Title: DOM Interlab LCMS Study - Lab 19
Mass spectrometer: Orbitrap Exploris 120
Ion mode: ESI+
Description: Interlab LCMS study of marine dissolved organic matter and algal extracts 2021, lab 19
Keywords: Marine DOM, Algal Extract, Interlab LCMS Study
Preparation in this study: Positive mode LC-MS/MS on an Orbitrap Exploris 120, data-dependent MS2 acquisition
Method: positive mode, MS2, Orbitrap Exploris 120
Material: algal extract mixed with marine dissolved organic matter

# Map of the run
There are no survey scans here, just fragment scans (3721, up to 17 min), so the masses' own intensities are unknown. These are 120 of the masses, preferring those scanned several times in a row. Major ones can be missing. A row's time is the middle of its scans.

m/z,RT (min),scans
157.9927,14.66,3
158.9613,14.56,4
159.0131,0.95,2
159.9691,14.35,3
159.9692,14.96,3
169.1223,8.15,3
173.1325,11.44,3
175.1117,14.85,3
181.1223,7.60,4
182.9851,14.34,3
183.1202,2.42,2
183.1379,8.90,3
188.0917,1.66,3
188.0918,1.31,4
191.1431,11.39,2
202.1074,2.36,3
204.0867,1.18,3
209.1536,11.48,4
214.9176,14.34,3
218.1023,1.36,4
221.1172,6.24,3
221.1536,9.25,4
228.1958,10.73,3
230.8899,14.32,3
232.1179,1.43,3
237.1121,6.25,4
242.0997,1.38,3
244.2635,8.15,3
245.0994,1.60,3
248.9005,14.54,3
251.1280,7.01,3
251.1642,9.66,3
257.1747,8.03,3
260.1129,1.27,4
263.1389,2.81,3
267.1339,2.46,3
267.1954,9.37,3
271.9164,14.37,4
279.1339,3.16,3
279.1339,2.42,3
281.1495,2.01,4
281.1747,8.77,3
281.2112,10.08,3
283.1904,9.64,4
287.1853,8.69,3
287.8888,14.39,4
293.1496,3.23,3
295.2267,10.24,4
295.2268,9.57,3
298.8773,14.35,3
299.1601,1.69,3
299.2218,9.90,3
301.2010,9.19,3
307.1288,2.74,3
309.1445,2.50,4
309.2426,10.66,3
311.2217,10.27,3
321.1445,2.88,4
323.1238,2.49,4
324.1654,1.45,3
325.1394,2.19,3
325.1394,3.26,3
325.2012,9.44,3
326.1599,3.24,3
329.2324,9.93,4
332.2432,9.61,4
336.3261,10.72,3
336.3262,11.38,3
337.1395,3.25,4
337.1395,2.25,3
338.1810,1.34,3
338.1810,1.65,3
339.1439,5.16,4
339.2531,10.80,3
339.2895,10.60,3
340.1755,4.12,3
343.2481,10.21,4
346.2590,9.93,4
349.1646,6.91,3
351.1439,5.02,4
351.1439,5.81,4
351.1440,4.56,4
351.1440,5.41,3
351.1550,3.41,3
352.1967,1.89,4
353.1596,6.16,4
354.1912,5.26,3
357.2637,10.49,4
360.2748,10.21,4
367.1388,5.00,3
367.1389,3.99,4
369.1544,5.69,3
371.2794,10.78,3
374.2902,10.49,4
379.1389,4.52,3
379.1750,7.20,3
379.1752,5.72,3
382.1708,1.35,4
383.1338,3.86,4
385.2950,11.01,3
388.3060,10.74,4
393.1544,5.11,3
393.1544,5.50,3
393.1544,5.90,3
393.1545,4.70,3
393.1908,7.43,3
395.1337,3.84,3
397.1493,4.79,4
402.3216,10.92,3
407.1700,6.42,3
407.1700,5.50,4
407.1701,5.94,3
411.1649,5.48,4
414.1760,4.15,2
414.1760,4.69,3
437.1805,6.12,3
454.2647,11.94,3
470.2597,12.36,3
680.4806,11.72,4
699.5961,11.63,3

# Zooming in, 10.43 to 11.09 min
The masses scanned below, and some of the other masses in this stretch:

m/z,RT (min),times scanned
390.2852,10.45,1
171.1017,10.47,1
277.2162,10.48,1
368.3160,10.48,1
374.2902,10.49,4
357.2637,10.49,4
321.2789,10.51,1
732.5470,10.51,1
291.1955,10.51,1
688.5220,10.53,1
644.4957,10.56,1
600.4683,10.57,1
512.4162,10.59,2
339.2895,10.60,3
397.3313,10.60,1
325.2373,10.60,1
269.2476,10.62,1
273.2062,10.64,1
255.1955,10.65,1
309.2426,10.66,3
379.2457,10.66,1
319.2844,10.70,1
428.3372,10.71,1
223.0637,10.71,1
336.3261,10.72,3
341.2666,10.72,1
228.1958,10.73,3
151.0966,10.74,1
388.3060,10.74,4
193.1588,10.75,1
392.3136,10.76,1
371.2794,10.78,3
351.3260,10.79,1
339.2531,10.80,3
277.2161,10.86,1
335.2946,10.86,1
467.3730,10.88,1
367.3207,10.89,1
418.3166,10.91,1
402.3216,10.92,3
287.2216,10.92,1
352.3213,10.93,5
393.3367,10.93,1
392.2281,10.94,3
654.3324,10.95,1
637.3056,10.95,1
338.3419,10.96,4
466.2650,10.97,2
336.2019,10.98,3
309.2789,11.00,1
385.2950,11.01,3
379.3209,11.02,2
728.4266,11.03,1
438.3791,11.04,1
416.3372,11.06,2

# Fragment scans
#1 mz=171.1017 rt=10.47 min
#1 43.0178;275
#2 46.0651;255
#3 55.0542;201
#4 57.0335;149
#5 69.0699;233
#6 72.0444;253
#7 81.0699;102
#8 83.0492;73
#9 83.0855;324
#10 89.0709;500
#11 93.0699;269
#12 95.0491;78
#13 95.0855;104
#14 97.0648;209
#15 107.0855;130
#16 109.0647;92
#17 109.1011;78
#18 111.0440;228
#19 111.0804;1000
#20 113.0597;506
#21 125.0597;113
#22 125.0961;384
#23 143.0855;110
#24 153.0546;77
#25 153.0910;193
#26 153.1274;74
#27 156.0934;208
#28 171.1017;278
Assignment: Likely formula C9H14O3 ([M+H]+, ion C9H15O3+).
Fragment ions: 43.0178: C2H3O+ (loss of C7H12O2) | 55.0542: C4H7+ (loss of C5H8O3) | 57.0335: C3H5O+ (loss of C6H10O2) | 69.0699: C5H9+ (loss of C4H6O3) | 81.0699: C6H9+ (loss of C3H6O3) | 83.0492: C5H7O+ (loss of C4H8O2) | 83.0855: C6H11+ (loss of C3H4O3) | 93.0699: C7H9+ (loss of C2H6O3) | 95.0491: C6H7O+ (loss of C3H8O2) | 95.0855: C7H11+ (loss of C2H4O3) | 97.0648: C6H9O+ (loss of C3H6O2) | 107.0855: C8H11+ (loss of CH2O2 + H2O) | 109.0647: C7H9O+ (loss of C2H6O2) | 109.1011: C8H13+ (loss of CH2O3) | 111.0440: C6H7O2+ (loss of C3H8O) | 111.0804: C7H11O+ (loss of C2H4O2) | 113.0597: C6H9O2+ (loss of C3H6O) | 125.0597: C7H9O2+ (loss of C2H6O) | 125.0961: C8H13O+ (loss of CH2O2) | 153.0910: C9H13O2+ (loss of H2O) | 171.1017: C9H15O3+ precursor

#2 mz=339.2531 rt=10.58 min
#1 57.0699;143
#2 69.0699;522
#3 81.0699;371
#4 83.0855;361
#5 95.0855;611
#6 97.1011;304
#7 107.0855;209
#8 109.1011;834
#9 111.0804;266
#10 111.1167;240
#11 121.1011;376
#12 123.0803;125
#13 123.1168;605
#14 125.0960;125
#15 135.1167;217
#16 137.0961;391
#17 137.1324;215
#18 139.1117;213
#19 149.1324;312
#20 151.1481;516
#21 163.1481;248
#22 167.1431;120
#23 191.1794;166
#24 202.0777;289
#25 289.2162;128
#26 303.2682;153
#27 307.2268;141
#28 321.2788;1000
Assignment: Composition C20H35O4+; not identified further.
Fragment ions: 57.0699: C4H9+ | 69.0699: C5H9+ | 81.0699: C6H9+ | 83.0855: C6H11+ | 95.0855: C7H11+ | 97.1011: C7H13+ | 107.0855: C8H11+ | 109.1011: C8H13+ | 111.0804: C7H11O+ | 111.1167: C8H15+ | 123.1168: C9H15+ | 125.0960: C8H13O+ | 135.1167: C10H15+ | 137.0961: C9H13O+ | 137.1324: C10H17+ | 139.1117: C9H15O+ | 149.1324: C11H17+ (loss of C9H18O4) | 151.1481: C11H19+ (loss of C9H16O4) | 163.1481: C12H19+ (loss of C8H16O4) | 167.1431: C11H19O+ (loss of C9H16O3) | 191.1794: C14H23+ (loss of C6H12O4) | 289.2162: C19H29O2+ | 307.2268: C19H31O3+ (loss of CH4O)

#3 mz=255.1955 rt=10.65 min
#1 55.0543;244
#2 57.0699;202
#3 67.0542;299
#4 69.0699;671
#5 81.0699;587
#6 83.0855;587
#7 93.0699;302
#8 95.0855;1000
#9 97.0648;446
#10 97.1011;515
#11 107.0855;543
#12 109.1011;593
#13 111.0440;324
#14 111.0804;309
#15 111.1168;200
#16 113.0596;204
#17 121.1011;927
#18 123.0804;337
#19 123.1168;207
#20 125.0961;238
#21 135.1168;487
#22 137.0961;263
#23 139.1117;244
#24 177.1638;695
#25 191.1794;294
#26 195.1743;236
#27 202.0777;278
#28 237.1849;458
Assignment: [M+H-H2O]+ of C15H28O4; a weak lead is 14-methoxy-14-oxotetradecanoic acid, COC(=O)CCCCCCCCCCCCC(=O)O or something close to it.
Possible structures for C15H28O4 [M+H-H2O]+ (probability): 14-methoxy-14-oxotetradecanoic acid, COC(=O)CCCCCCCCCCCCC(=O)O (0.29) | not listed (0.71)
Fragment ions: 55.0543: C4H7+ | 57.0699: C4H9+ (loss of C11H18O3) | 67.0542: C5H7+ (loss of C10H20O3) | 69.0699: C5H9+ (loss of C10H18O3) | 81.0699: C6H9+ (loss of C9H18O3) | 83.0855: C6H11+ (loss of C9H16O3) | 93.0699: C7H9+ (loss of C8H18O3) | 95.0855: C7H11+ (loss of C8H16O3) | 97.0648: C6H9O+ (loss of C9H18O2) | 97.1011: C7H13+ (loss of C8H14O3) | 107.0855: C8H11+ (loss of C7H16O3) | 109.1011: C8H13+ (loss of C7H14O3) | 111.0440: C6H7O2+ (loss of C9H20O) | 111.0804: C7H11O+ (loss of C8H16O2) | 111.1168: C8H15+ (loss of C7H12O3) | 113.0596: C6H9O2+ (loss of C9H18O) | 123.1168: C9H15+ (loss of C6H12O3) | 125.0961: C8H13O+ (loss of C7H14O2) | 135.1168: C10H15+ (loss of C5H12O3) | 137.0961: C9H13O+ (loss of C6H14O2) | 139.1117: C9H15O+ (loss of C6H12O2) | 177.1638: C13H21+ (loss of C2H6O3) | 191.1794: C14H23+ (loss of CH2O2 + H2O) | 195.1743: C13H23O+ (loss of C2H4O2) | 237.1849: C15H25O2+ (loss of H2O)

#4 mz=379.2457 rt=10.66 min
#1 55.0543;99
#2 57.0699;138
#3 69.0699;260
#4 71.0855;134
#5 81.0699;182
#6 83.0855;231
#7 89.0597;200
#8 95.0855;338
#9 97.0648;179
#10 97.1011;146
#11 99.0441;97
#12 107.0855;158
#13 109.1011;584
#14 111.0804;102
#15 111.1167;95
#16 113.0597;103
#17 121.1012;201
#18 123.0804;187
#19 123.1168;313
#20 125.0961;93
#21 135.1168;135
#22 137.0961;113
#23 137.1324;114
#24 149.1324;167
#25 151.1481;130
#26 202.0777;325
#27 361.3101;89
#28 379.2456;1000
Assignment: Likely formula C20H36O5 ([M+Na]+, ion C20H36NaO5+). Another ion of the same compound would help confirm this.
Fragment ions: 55.0543: C4H7+ | 57.0699: C4H9+ | 69.0699: C5H9+ | 71.0855: C5H11+ | 81.0699: C6H9+ | 83.0855: C6H11+ | 95.0855: C7H11+ | 97.0648: C6H9O+ | 97.1011: C7H13+ | 99.0441: C5H7O2+ | 107.0855: C8H11+ | 109.1011: C8H13+ | 111.0804: C7H11O+ | 111.1167: C8H15+ | 113.0597: C6H9O2+ | 123.1168: C9H15+ | 125.0961: C8H13O+ | 135.1168: C10H15+ | 137.0961: C9H13O+ | 137.1324: C10H17+ | 149.1324: C11H17+ | 151.1481: C11H19+ | 379.2456: C20H36NaO5+ precursor

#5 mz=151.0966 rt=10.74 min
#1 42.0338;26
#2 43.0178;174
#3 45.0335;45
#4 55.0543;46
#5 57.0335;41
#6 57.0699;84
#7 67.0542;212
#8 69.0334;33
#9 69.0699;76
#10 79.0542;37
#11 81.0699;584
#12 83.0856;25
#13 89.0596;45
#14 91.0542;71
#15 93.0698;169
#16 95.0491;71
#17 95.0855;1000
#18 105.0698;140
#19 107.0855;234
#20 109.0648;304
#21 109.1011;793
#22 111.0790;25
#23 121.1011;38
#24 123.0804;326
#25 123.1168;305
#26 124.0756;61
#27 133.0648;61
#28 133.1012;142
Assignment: Likely formula C6H14O4 ([M+H]+, ion C6H15O4+). Much of the strong signal is not assigned to this ion.

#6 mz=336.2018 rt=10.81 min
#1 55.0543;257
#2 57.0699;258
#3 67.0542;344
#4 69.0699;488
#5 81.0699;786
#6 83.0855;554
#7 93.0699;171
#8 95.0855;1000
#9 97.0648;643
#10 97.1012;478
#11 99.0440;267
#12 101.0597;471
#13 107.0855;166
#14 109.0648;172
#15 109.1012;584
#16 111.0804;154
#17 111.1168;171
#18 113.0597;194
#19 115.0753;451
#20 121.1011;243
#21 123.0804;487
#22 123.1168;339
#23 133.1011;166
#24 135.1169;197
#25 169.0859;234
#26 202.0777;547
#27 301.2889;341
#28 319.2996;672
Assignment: Likely formula C15H26O7 ([M+NH4]+, ion C15H30NO7+).
Fragment ions: 55.0543: C4H7+ | 57.0699: C4H9+ | 67.0542: C5H7+ | 69.0699: C5H9+ | 81.0699: C6H9+ | 83.0855: C6H11+ | 93.0699: C7H9+ | 95.0855: C7H11+ | 97.0648: C6H9O+ | 97.1012: C7H13+ | 99.0440: C5H7O2+ | 101.0597: C5H9O2+ | 107.0855: C8H11+ | 109.0648: C7H9O+ | 109.1012: C8H13+ | 111.0804: C7H11O+ | 111.1168: C8H15+ | 113.0597: C6H9O2+ | 115.0753: C6H11O2+ | 123.1168: C9H15+ | 133.1011: C10H13+ | 135.1169: C10H15+ | 169.0859: C9H13O3+

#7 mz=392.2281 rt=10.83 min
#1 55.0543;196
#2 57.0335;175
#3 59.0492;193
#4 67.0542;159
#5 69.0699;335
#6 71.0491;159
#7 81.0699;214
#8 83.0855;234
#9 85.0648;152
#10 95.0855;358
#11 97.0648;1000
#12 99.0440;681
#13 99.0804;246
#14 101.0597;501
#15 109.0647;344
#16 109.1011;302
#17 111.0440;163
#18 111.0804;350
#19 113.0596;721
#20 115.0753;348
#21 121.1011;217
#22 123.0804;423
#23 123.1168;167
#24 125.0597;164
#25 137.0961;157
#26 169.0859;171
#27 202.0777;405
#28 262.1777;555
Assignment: Tentative composition C18H34NO8+.
Fragment ions: 55.0543: C4H7+ | 57.0335: C3H5O+ | 59.0492: C3H7O+ | 67.0542: C5H7+ | 69.0699: C5H9+ | 71.0491: C4H7O+ | 81.0699: C6H9+ | 83.0855: C6H11+ | 85.0648: C5H9O+ | 95.0855: C7H11+ | 97.0648: C6H9O+ | 99.0440: C5H7O2+ | 99.0804: C6H11O+ | 101.0597: C5H9O2+ | 109.0647: C7H9O+ | 109.1011: C8H13+ | 111.0440: C6H7O2+ | 111.0804: C7H11O+ | 113.0596: C6H9O2+ | 115.0753: C6H11O2+ | 123.1168: C9H15+ | 125.0597: C7H9O2+ | 137.0961: C9H13O+ | 169.0859: C9H13O3+

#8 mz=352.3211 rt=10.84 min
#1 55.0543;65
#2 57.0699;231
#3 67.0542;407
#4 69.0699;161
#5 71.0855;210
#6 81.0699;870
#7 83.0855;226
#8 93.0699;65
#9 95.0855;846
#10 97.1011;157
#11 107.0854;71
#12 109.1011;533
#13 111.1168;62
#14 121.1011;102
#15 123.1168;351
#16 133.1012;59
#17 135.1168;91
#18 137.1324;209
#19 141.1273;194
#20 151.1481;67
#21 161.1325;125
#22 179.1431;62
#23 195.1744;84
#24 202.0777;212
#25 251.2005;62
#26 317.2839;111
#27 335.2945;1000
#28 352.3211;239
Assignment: Tentatively the lipid FA 22:3 (C22H38O2, [M+NH4]+).
Fragment ions: 55.0543: C4H7+ | 57.0699: C4H9+ | 67.0542: C5H7+ | 69.0699: C5H9+ | 71.0855: C5H11+ | 81.0699: C6H9+ | 83.0855: C6H11+ | 93.0699: C7H9+ | 95.0855: C7H11+ | 97.1011: C7H13+ | 107.0854: C8H11+ | 109.1011: C8H13+ | 111.1168: C8H15+ | 123.1168: C9H15+ | 133.1012: C10H13+ | 135.1168: C10H15+ | 137.1324: C10H17+ | 141.1273: C9H17O+ | 151.1481: C11H19+ | 161.1325: C12H17+ | 179.1431: C12H19O+ (loss of C10H23NO) | 195.1744: C13H23O+ (loss of C9H19NO) | 251.2005: C16H27O2+ (loss of C6H15N) | 317.2839: C22H37O+ (loss of H2O + NH3) | 335.2945: C22H39O2+ (loss of NH3) | 352.3211: C22H42NO2+ precursor

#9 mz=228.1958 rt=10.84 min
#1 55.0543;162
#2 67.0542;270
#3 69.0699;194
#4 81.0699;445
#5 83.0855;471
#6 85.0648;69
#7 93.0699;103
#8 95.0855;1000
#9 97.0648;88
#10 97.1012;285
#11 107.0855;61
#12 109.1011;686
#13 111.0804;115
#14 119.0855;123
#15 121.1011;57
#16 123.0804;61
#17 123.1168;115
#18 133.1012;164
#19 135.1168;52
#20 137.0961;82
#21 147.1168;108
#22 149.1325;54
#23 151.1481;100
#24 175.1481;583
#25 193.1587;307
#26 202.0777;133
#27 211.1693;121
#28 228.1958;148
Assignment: Composition C13H26NO2+; not identified further. Likely class: Fatty Acyls.
Fragment ions: 55.0543: C4H7+ (loss of C9H19NO2) | 67.0542: C5H7+ (loss of C8H19NO2) | 69.0699: C5H9+ (loss of C8H17NO2) | 81.0699: C6H9+ (loss of C7H17NO2) | 83.0855: C6H11+ (loss of C7H15NO2) | 85.0648: C5H9O+ (loss of C8H17NO) | 93.0699: C7H9+ | 95.0855: C7H11+ (loss of C6H15NO2) | 97.0648: C6H9O+ (loss of C7H17NO) | 97.1012: C7H13+ (loss of C6H13NO2) | 107.0855: C8H11+ | 109.1011: C8H13+ (loss of C5H13NO2) | 111.0804: C7H11O+ (loss of C6H15NO) | 119.0855: C9H11+ | 123.1168: C9H15+ (loss of C4H11NO2) | 133.1012: C10H13+ | 135.1168: C10H15+ | 147.1168: C11H15+ | 149.1325: C11H17+ | 151.1481: C11H19+ (loss of C2H7NO2) | 175.1481: C13H19+ (loss of 2 H2O + NH3) | 193.1587: C13H21O+ (loss of H2O + NH3) | 211.1693: C13H23O2+ (loss of NH3) | 228.1958: C13H26NO2+ precursor

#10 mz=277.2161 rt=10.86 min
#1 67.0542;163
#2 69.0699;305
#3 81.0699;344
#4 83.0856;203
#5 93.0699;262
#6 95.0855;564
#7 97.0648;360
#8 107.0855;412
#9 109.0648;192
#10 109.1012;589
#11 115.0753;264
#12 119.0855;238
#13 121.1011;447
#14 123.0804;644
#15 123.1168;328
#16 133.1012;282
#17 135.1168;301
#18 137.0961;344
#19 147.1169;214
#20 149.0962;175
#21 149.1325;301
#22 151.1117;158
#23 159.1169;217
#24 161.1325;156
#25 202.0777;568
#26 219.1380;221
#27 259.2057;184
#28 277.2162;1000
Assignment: Composition C18H29O2+; not identified further.
Fragment ions: 67.0542: C5H7+ | 69.0699: C5H9+ | 81.0699: C6H9+ (loss of C12H20O2) | 83.0856: C6H11+ (loss of C12H18O2) | 93.0699: C7H9+ (loss of C11H20O2) | 95.0855: C7H11+ (loss of C11H18O2) | 97.0648: C6H9O+ (loss of C12H20O) | 107.0855: C8H11+ (loss of C10H18O2) | 109.0648: C7H9O+ (loss of C11H20O) | 109.1012: C8H13+ (loss of C10H16O2) | 115.0753: C6H11O2+ (loss of C12H18) | 119.0855: C9H11+ (loss of C9H18O2) | 123.1168: C9H15+ (loss of C9H14O2) | 133.1012: C10H13+ (loss of C8H16O2) | 135.1168: C10H15+ (loss of C8H14O2) | 137.0961: C9H13O+ (loss of C9H16O) | 147.1169: C11H15+ (loss of C7H14O2) | 149.0962: C10H13O+ (loss of C8H16O) | 149.1325: C11H17+ (loss of C7H12O2) | 151.1117: C10H15O+ (loss of C8H14O) | 159.1169: C12H15+ (loss of C6H14O2) | 161.1325: C12H17+ (loss of C6H12O2) | 219.1380: C14H19O2+ (loss of C4H10) | 259.2057: C18H27O+ (loss of H2O) | 277.2162: C18H29O2+ precursor

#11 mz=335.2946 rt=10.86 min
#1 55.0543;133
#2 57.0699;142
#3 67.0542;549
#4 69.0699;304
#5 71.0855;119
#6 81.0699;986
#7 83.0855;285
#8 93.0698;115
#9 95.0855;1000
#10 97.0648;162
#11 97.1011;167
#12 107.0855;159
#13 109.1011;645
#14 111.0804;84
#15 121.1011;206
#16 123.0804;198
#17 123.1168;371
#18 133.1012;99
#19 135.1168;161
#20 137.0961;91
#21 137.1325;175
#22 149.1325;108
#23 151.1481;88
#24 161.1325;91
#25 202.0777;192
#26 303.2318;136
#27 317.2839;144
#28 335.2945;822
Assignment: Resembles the [M+H-H2O]+ spectrum of FA 20:2;O (m/z 307.2632); the precursor differs by +C2H4. That gives C22H39O2+. Reads as C2H4 more (chain two carbons longer, or two methyls). The formula is firmer than the structure.
Fragment ions: 55.0543: C4H7+ | 57.0699: C4H9+ | 67.0542: C5H7+ | 69.0699: C5H9+ | 71.0855: C5H11+ | 81.0699: C6H9+ | 83.0855: C6H11+ | 93.0698: C7H9+ | 95.0855: C7H11+ | 97.0648: C6H9O+ | 97.1011: C7H13+ | 107.0855: C8H11+ | 109.1011: C8H13+ | 111.0804: C7H11O+ | 123.1168: C9H15+ | 133.1012: C10H13+ | 135.1168: C10H15+ | 137.1325: C10H17+ (loss of C12H22O2) | 149.1325: C11H17+ (loss of C11H22O2) | 151.1481: C11H19+ (loss of C11H20O2) | 161.1325: C12H17+ (loss of C10H22O2) | 317.2839: C22H37O+ (loss of H2O) | 335.2945: C22H39O2+ precursor

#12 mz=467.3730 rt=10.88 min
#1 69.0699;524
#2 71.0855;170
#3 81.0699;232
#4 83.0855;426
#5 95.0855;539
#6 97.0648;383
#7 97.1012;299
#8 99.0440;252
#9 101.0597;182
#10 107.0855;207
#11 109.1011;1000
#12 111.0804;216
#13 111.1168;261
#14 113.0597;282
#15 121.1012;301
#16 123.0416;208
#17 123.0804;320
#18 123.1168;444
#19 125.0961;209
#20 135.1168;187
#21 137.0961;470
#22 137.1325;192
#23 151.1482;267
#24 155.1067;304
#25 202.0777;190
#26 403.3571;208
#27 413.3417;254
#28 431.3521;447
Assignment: Tentative composition C28H51O5+.
Fragment ions: 69.0699: C5H9+ | 71.0855: C5H11+ | 81.0699: C6H9+ | 83.0855: C6H11+ | 95.0855: C7H11+ | 97.0648: C6H9O+ | 97.1012: C7H13+ | 99.0440: C5H7O2+ | 101.0597: C5H9O2+ | 107.0855: C8H11+ | 109.1011: C8H13+ | 111.0804: C7H11O+ | 111.1168: C8H15+ | 113.0597: C6H9O2+ | 123.1168: C9H15+ | 125.0961: C8H13O+ | 135.1168: C10H15+ | 137.0961: C9H13O+ | 137.1325: C10H17+ | 151.1482: C11H19+ | 155.1067: C9H15O2+ | 403.3571: C27H47O2+ (loss of CH2O2 + H2O) | 413.3417: C28H45O2+ (loss of 3 H2O) | 431.3521: C28H47O3+ (loss of 2 H2O)

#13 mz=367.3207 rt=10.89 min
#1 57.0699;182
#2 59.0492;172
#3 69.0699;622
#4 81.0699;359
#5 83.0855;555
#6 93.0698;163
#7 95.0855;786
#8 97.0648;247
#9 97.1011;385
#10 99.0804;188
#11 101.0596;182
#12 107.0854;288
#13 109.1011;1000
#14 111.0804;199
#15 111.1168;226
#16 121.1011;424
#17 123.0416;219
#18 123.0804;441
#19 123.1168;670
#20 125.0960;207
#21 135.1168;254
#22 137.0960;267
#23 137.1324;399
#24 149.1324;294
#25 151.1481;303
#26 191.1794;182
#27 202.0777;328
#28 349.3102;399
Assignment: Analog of FA 22:1; mass difference +27.9949, +CO. So [M+H]+ of C23H42O3. Treat the relationship as a lead only.
Fragment ions: 57.0699: C4H9+ | 69.0699: C5H9+ | 81.0699: C6H9+ | 83.0855: C6H11+ | 93.0698: C7H9+ | 95.0855: C7H11+ | 97.0648: C6H9O+ | 97.1011: C7H13+ | 99.0804: C6H11O+ | 107.0854: C8H11+ | 109.1011: C8H13+ | 111.0804: C7H11O+ | 111.1168: C8H15+ | 123.1168: C9H15+ | 125.0960: C8H13O+ | 135.1168: C10H15+ | 137.0960: C9H13O+ | 137.1324: C10H17+ | 149.1324: C11H17+ | 151.1481: C11H19+ | 191.1794: C14H23+ (loss of C9H20O3) | 349.3102: C23H41O2+ (loss of H2O)

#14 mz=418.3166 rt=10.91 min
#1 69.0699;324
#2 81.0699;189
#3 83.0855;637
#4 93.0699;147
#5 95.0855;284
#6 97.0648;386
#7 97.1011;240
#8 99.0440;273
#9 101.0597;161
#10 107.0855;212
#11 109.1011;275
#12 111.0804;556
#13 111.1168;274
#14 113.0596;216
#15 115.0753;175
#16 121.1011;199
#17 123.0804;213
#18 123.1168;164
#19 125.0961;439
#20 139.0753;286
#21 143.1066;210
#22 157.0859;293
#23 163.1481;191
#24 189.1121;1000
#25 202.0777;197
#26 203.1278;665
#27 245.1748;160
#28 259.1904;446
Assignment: Likely formula C22H40O6 ([M+NH4]+, ion C22H44NO6+). Likely class: Fatty Acyls.
Fragment ions: 69.0699: C5H9+ | 81.0699: C6H9+ | 83.0855: C6H11+ | 93.0699: C7H9+ | 95.0855: C7H11+ | 97.0648: C6H9O+ | 97.1011: C7H13+ | 99.0440: C5H7O2+ | 101.0597: C5H9O2+ | 107.0855: C8H11+ | 109.1011: C8H13+ | 111.0804: C7H11O+ | 111.1168: C8H15+ | 113.0596: C6H9O2+ | 115.0753: C6H11O2+ | 123.1168: C9H15+ | 125.0961: C8H13O+ | 139.0753: C8H11O2+ | 143.1066: C8H15O2+ | 157.0859: C8H13O3+ | 163.1481: C12H19+ | 189.1121: C9H17O4+ | 203.1278: C10H19O4+ | 245.1748: C13H25O4+ (loss of C9H19NO2) | 259.1904: C14H27O4+ (loss of C8H17NO2)

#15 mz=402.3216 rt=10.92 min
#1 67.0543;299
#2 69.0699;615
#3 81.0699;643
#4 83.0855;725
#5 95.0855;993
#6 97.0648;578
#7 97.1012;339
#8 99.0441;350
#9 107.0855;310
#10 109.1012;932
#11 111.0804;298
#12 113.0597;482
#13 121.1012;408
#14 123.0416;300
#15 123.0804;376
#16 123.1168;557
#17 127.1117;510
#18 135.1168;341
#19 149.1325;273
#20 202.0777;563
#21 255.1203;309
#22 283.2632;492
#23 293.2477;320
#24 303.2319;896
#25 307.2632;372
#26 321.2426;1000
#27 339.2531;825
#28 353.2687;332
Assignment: Likely formula C22H40O5 ([M+NH4]+, ion C22H44NO5+).
Fragment ions: 67.0543: C5H7+ | 69.0699: C5H9+ | 81.0699: C6H9+ | 83.0855: C6H11+ | 95.0855: C7H11+ | 97.0648: C6H9O+ | 97.1012: C7H13+ | 99.0441: C5H7O2+ | 107.0855: C8H11+ | 109.1012: C8H13+ | 111.0804: C7H11O+ | 113.0597: C6H9O2+ | 123.1168: C9H15+ | 127.1117: C8H15O+ | 135.1168: C10H15+ | 149.1325: C11H17+ | 283.2632: C18H35O2+ (loss of C4H9NO3) | 293.2477: C19H33O2+ | 303.2319: C20H31O2+ | 307.2632: C20H35O2+ | 321.2426: C20H33O3+ | 339.2531: C20H35O4+ | 353.2687: C21H37O4+

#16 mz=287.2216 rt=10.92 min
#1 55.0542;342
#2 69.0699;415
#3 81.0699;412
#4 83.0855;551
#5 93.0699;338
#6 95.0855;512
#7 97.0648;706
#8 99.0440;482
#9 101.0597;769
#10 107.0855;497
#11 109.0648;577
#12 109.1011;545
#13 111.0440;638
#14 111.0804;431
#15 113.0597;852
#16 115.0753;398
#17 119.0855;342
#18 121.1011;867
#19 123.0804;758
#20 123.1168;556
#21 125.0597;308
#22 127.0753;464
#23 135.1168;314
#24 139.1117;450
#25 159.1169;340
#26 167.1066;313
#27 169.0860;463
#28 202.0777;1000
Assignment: Likely formula C16H30O4 ([M+H]+, ion C16H31O4+).
Fragment ions: 55.0542: C4H7+ | 69.0699: C5H9+ | 81.0699: C6H9+ | 83.0855: C6H11+ | 93.0699: C7H9+ | 95.0855: C7H11+ (loss of C9H20O4) | 97.0648: C6H9O+ (loss of C10H22O3) | 99.0440: C5H7O2+ (loss of C11H24O2) | 101.0597: C5H9O2+ (loss of C11H22O2) | 107.0855: C8H11+ | 109.0648: C7H9O+ | 109.1011: C8H13+ (loss of C8H18O4) | 111.0440: C6H7O2+ | 111.0804: C7H11O+ (loss of C9H20O3) | 113.0597: C6H9O2+ (loss of C10H22O2) | 115.0753: C6H11O2+ (loss of C10H20O2) | 119.0855: C9H11+ | 123.1168: C9H15+ (loss of C7H16O4) | 125.0597: C7H9O2+ | 127.0753: C7H11O2+ (loss of C9H20O2) | 135.1168: C10H15+ | 139.1117: C9H15O+ (loss of C7H16O3)

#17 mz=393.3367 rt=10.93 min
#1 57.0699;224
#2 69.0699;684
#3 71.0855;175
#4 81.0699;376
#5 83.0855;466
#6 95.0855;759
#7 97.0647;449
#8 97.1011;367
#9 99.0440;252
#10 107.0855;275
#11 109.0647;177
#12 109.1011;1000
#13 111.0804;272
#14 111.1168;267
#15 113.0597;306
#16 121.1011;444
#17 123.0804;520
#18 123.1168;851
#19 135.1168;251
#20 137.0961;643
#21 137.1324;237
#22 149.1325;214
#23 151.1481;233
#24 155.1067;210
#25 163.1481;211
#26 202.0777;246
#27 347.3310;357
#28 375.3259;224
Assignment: Tentative composition C25H45O3+.
Fragment ions: 57.0699: C4H9+ | 69.0699: C5H9+ | 71.0855: C5H11+ | 81.0699: C6H9+ | 83.0855: C6H11+ | 95.0855: C7H11+ | 97.0647: C6H9O+ | 97.1011: C7H13+ | 99.0440: C5H7O2+ | 107.0855: C8H11+ | 109.0647: C7H9O+ | 109.1011: C8H13+ | 111.0804: C7H11O+ | 111.1168: C8H15+ | 113.0597: C6H9O2+ | 123.1168: C9H15+ | 135.1168: C10H15+ | 137.0961: C9H13O+ | 137.1324: C10H17+ | 149.1325: C11H17+ | 151.1481: C11H19+ | 155.1067: C9H15O2+ | 163.1481: C12H19+ | 347.3310: C24H43O+ (loss of CH2O2) | 375.3259: C25H43O2+ (loss of H2O)

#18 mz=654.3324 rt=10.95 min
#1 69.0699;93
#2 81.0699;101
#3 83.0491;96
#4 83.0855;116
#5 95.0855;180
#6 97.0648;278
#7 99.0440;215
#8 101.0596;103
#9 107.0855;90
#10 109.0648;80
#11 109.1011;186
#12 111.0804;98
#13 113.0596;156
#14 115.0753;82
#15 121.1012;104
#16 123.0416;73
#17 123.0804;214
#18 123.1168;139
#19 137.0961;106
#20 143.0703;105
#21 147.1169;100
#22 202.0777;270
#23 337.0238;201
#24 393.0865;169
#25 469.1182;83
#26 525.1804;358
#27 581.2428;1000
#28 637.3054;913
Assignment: Tentative composition C33H54NO8P2+. A better scan would help confirm this.
Fragment ions: 69.0699: C5H9+ | 81.0699: C6H9+ | 83.0491: C5H7O+ | 83.0855: C6H11+ | 95.0855: C7H11+ | 97.0648: C6H9O+ | 99.0440: C5H7O2+ | 101.0596: C5H9O2+ | 107.0855: C8H11+ | 109.0648: C7H9O+ | 109.1011: C8H13+ | 111.0804: C7H11O+ | 113.0596: C6H9O2+ | 115.0753: C6H11O2+ | 123.1168: C9H15+ | 137.0961: C9H13O+ | 143.0703: C7H11O3+ | 147.1169: C11H15+ | 337.0238: C11H15O8P2+ | 393.0865: C15H23O8P2+ | 469.1182: C21H27O8P2+ (loss of C12H27N) | 525.1804: C25H35O8P2+ (loss of C8H19N) | 581.2428: C29H43O8P2+ (loss of C4H11N) | 637.3054: C33H51O8P2+ (loss of NH3)

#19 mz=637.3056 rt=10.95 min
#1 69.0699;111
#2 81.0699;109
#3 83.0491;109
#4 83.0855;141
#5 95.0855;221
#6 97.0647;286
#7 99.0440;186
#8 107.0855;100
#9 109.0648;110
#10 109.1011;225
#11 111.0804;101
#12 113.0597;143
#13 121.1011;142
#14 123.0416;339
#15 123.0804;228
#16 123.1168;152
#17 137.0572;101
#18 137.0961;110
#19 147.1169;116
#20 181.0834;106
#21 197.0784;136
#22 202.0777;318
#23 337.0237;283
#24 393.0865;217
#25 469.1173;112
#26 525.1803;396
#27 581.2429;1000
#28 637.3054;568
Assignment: Tentative composition C33H51O8P2+. Another ion of the same compound would help confirm this.
Fragment ions: 69.0699: C5H9+ | 81.0699: C6H9+ | 83.0491: C5H7O+ | 83.0855: C6H11+ | 95.0855: C7H11+ | 97.0647: C6H9O+ | 99.0440: C5H7O2+ | 107.0855: C8H11+ | 109.0648: C7H9O+ | 109.1011: C8H13+ | 111.0804: C7H11O+ | 113.0597: C6H9O2+ | 123.1168: C9H15+ | 137.0961: C9H13O+ | 147.1169: C11H15+ | 337.0237: C11H15O8P2+ | 393.0865: C15H23O8P2+ | 469.1173: C21H27O8P2+ (loss of C12H24) | 525.1803: C25H35O8P2+ (loss of C8H16) | 581.2429: C29H43O8P2+ (loss of C4H8) | 637.3054: C33H51O8P2+ precursor

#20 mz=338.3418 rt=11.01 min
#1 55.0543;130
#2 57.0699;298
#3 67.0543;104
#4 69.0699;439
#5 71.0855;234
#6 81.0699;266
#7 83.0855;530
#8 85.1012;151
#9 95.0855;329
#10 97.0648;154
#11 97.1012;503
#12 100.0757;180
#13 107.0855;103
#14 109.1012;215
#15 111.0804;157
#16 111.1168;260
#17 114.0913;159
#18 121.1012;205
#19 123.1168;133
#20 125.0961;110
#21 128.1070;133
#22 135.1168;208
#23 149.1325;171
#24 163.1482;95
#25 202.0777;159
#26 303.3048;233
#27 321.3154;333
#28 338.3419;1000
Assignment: Likely formula C22H43NO ([M+H]+, ion C22H44NO+). Likely class: Fatty Acyls.
Fragment ions: 55.0543: C4H7+ | 57.0699: C4H9+ | 67.0543: C5H7+ | 69.0699: C5H9+ | 71.0855: C5H11+ | 81.0699: C6H9+ | 83.0855: C6H11+ | 85.1012: C6H13+ | 95.0855: C7H11+ | 97.0648: C6H9O+ | 97.1012: C7H13+ | 100.0757: C5H10NO+ | 107.0855: C8H11+ | 109.1012: C8H13+ | 111.0804: C7H11O+ | 111.1168: C8H15+ | 114.0913: C6H12NO+ | 123.1168: C9H15+ | 125.0961: C8H13O+ | 128.1070: C7H14NO+ | 135.1168: C10H15+ | 149.1325: C11H17+ | 163.1482: C12H19+ | 303.3048: C22H39+ (loss of H2O + NH3) | 321.3154: C22H41O+ (loss of NH3) | 338.3419: C22H44NO+ precursor

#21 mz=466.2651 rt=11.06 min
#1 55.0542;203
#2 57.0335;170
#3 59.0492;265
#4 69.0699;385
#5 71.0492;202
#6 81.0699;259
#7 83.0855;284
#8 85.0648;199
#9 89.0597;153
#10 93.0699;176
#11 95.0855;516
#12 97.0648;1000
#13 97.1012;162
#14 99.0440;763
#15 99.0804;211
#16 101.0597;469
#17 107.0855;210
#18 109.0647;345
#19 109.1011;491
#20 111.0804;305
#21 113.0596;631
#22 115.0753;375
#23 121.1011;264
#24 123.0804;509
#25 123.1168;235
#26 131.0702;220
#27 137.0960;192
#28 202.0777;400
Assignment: Likely formula C21H36O10 ([M+NH4]+, ion C21H40NO10+).
Fragment ions: 55.0542: C4H7+ | 57.0335: C3H5O+ | 59.0492: C3H7O+ | 69.0699: C5H9+ | 71.0492: C4H7O+ | 81.0699: C6H9+ | 83.0855: C6H11+ | 85.0648: C5H9O+ | 89.0597: C4H9O2+ | 93.0699: C7H9+ | 95.0855: C7H11+ | 97.0648: C6H9O+ | 97.1012: C7H13+ | 99.0440: C5H7O2+ | 99.0804: C6H11O+ | 101.0597: C5H9O2+ | 107.0855: C8H11+ | 109.0647: C7H9O+ | 109.1011: C8H13+ | 111.0804: C7H11O+ | 113.0596: C6H9O2+ | 115.0753: C6H11O2+ | 123.1168: C9H15+ | 131.0702: C6H11O3+ | 137.0960: C9H13O+

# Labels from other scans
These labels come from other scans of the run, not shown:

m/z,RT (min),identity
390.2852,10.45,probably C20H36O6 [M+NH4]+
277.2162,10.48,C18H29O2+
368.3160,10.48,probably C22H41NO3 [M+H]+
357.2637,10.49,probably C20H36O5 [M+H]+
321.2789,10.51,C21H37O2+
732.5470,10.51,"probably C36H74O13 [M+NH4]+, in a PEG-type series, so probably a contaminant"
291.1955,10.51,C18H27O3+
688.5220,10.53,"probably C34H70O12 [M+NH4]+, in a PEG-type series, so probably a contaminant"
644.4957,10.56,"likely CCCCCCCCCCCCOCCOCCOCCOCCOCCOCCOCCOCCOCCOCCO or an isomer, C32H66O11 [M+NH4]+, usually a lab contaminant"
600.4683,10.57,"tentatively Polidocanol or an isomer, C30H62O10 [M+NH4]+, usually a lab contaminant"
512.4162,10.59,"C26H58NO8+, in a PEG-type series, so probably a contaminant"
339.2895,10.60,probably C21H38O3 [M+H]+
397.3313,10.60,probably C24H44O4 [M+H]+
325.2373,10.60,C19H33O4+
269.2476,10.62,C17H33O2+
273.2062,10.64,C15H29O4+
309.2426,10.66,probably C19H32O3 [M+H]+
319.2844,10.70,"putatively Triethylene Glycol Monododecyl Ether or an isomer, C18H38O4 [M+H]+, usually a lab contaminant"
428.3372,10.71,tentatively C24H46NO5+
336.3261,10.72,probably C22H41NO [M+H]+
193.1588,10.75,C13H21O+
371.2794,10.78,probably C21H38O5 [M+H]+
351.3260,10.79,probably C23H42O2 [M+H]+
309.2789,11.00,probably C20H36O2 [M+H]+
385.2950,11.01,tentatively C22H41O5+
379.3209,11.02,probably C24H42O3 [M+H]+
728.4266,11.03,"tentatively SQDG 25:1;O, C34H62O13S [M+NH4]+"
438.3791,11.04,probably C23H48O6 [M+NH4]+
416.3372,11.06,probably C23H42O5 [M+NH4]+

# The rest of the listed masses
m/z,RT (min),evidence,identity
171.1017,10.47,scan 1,probably C9H14O3 [M+H]+
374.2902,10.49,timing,probably [M+NH4]+ of the molecule that gives 357.2637 (C20H36O5)
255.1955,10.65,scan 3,"tentatively 14-methoxy-14-oxotetradecanoic acid or an isomer, C15H28O4 [M+H-H2O]+"
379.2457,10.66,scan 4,probably C20H36O5 [M+Na]+
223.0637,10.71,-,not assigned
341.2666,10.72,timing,"probably [M+Na]+ of the molecule that gives 319.2844 (putatively Triethylene Glycol Monododecyl Ether or an isomer), usually a lab contaminant"
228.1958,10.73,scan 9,C13H26NO2+
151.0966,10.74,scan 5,probably C6H14O4 [M+H]+ (the spectrum may be mixed)
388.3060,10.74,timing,probably [M+NH4]+ of the molecule that gives 371.2794 (C21H38O5)
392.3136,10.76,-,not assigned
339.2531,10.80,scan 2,C20H35O4+
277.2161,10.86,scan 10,C18H29O2+
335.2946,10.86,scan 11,C22H39O2+
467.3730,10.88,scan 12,tentatively C28H51O5+
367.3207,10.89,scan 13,probably C23H42O3 [M+H]+
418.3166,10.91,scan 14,probably C22H40O6 [M+NH4]+
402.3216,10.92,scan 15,probably C22H40O5 [M+NH4]+
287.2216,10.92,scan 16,probably C16H30O4 [M+H]+
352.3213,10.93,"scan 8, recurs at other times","tentatively FA 22:3, C22H38O2 [M+NH4]+ (perhaps background, or a peak's tail)"
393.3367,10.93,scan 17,tentatively C25H45O3+
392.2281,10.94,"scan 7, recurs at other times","tentatively C18H34NO8+ (perhaps background, or a peak's tail)"
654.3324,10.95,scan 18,tentatively C33H54NO8P2+
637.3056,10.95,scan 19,tentatively C33H51O8P2+
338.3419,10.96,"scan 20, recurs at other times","probably C22H43NO [M+H]+ (perhaps background, or a peak's tail)"
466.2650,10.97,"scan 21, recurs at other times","probably C21H36O10 [M+NH4]+ (perhaps background, or a peak's tail)"
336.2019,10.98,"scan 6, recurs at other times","probably C15H26O7 [M+NH4]+ (perhaps background, or a peak's tail)"

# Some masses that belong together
- At 10.49 min, 2 masses probably come from one molecule, C20H36O5: 357.2637 [M+H]+ and 374.2902 [M+NH4]+.
- At 10.70 min, 2 masses probably come from one molecule, putatively Triethylene Glycol Monododecyl Ether or an isomer (C18H38O4), usually a lab contaminant: 319.2844 [M+H]+ and 341.2666 [M+Na]+.
- At 10.78 min, 2 masses probably come from one molecule, C21H38O5: 371.2794 [M+H]+ and 388.3060 [M+NH4]+.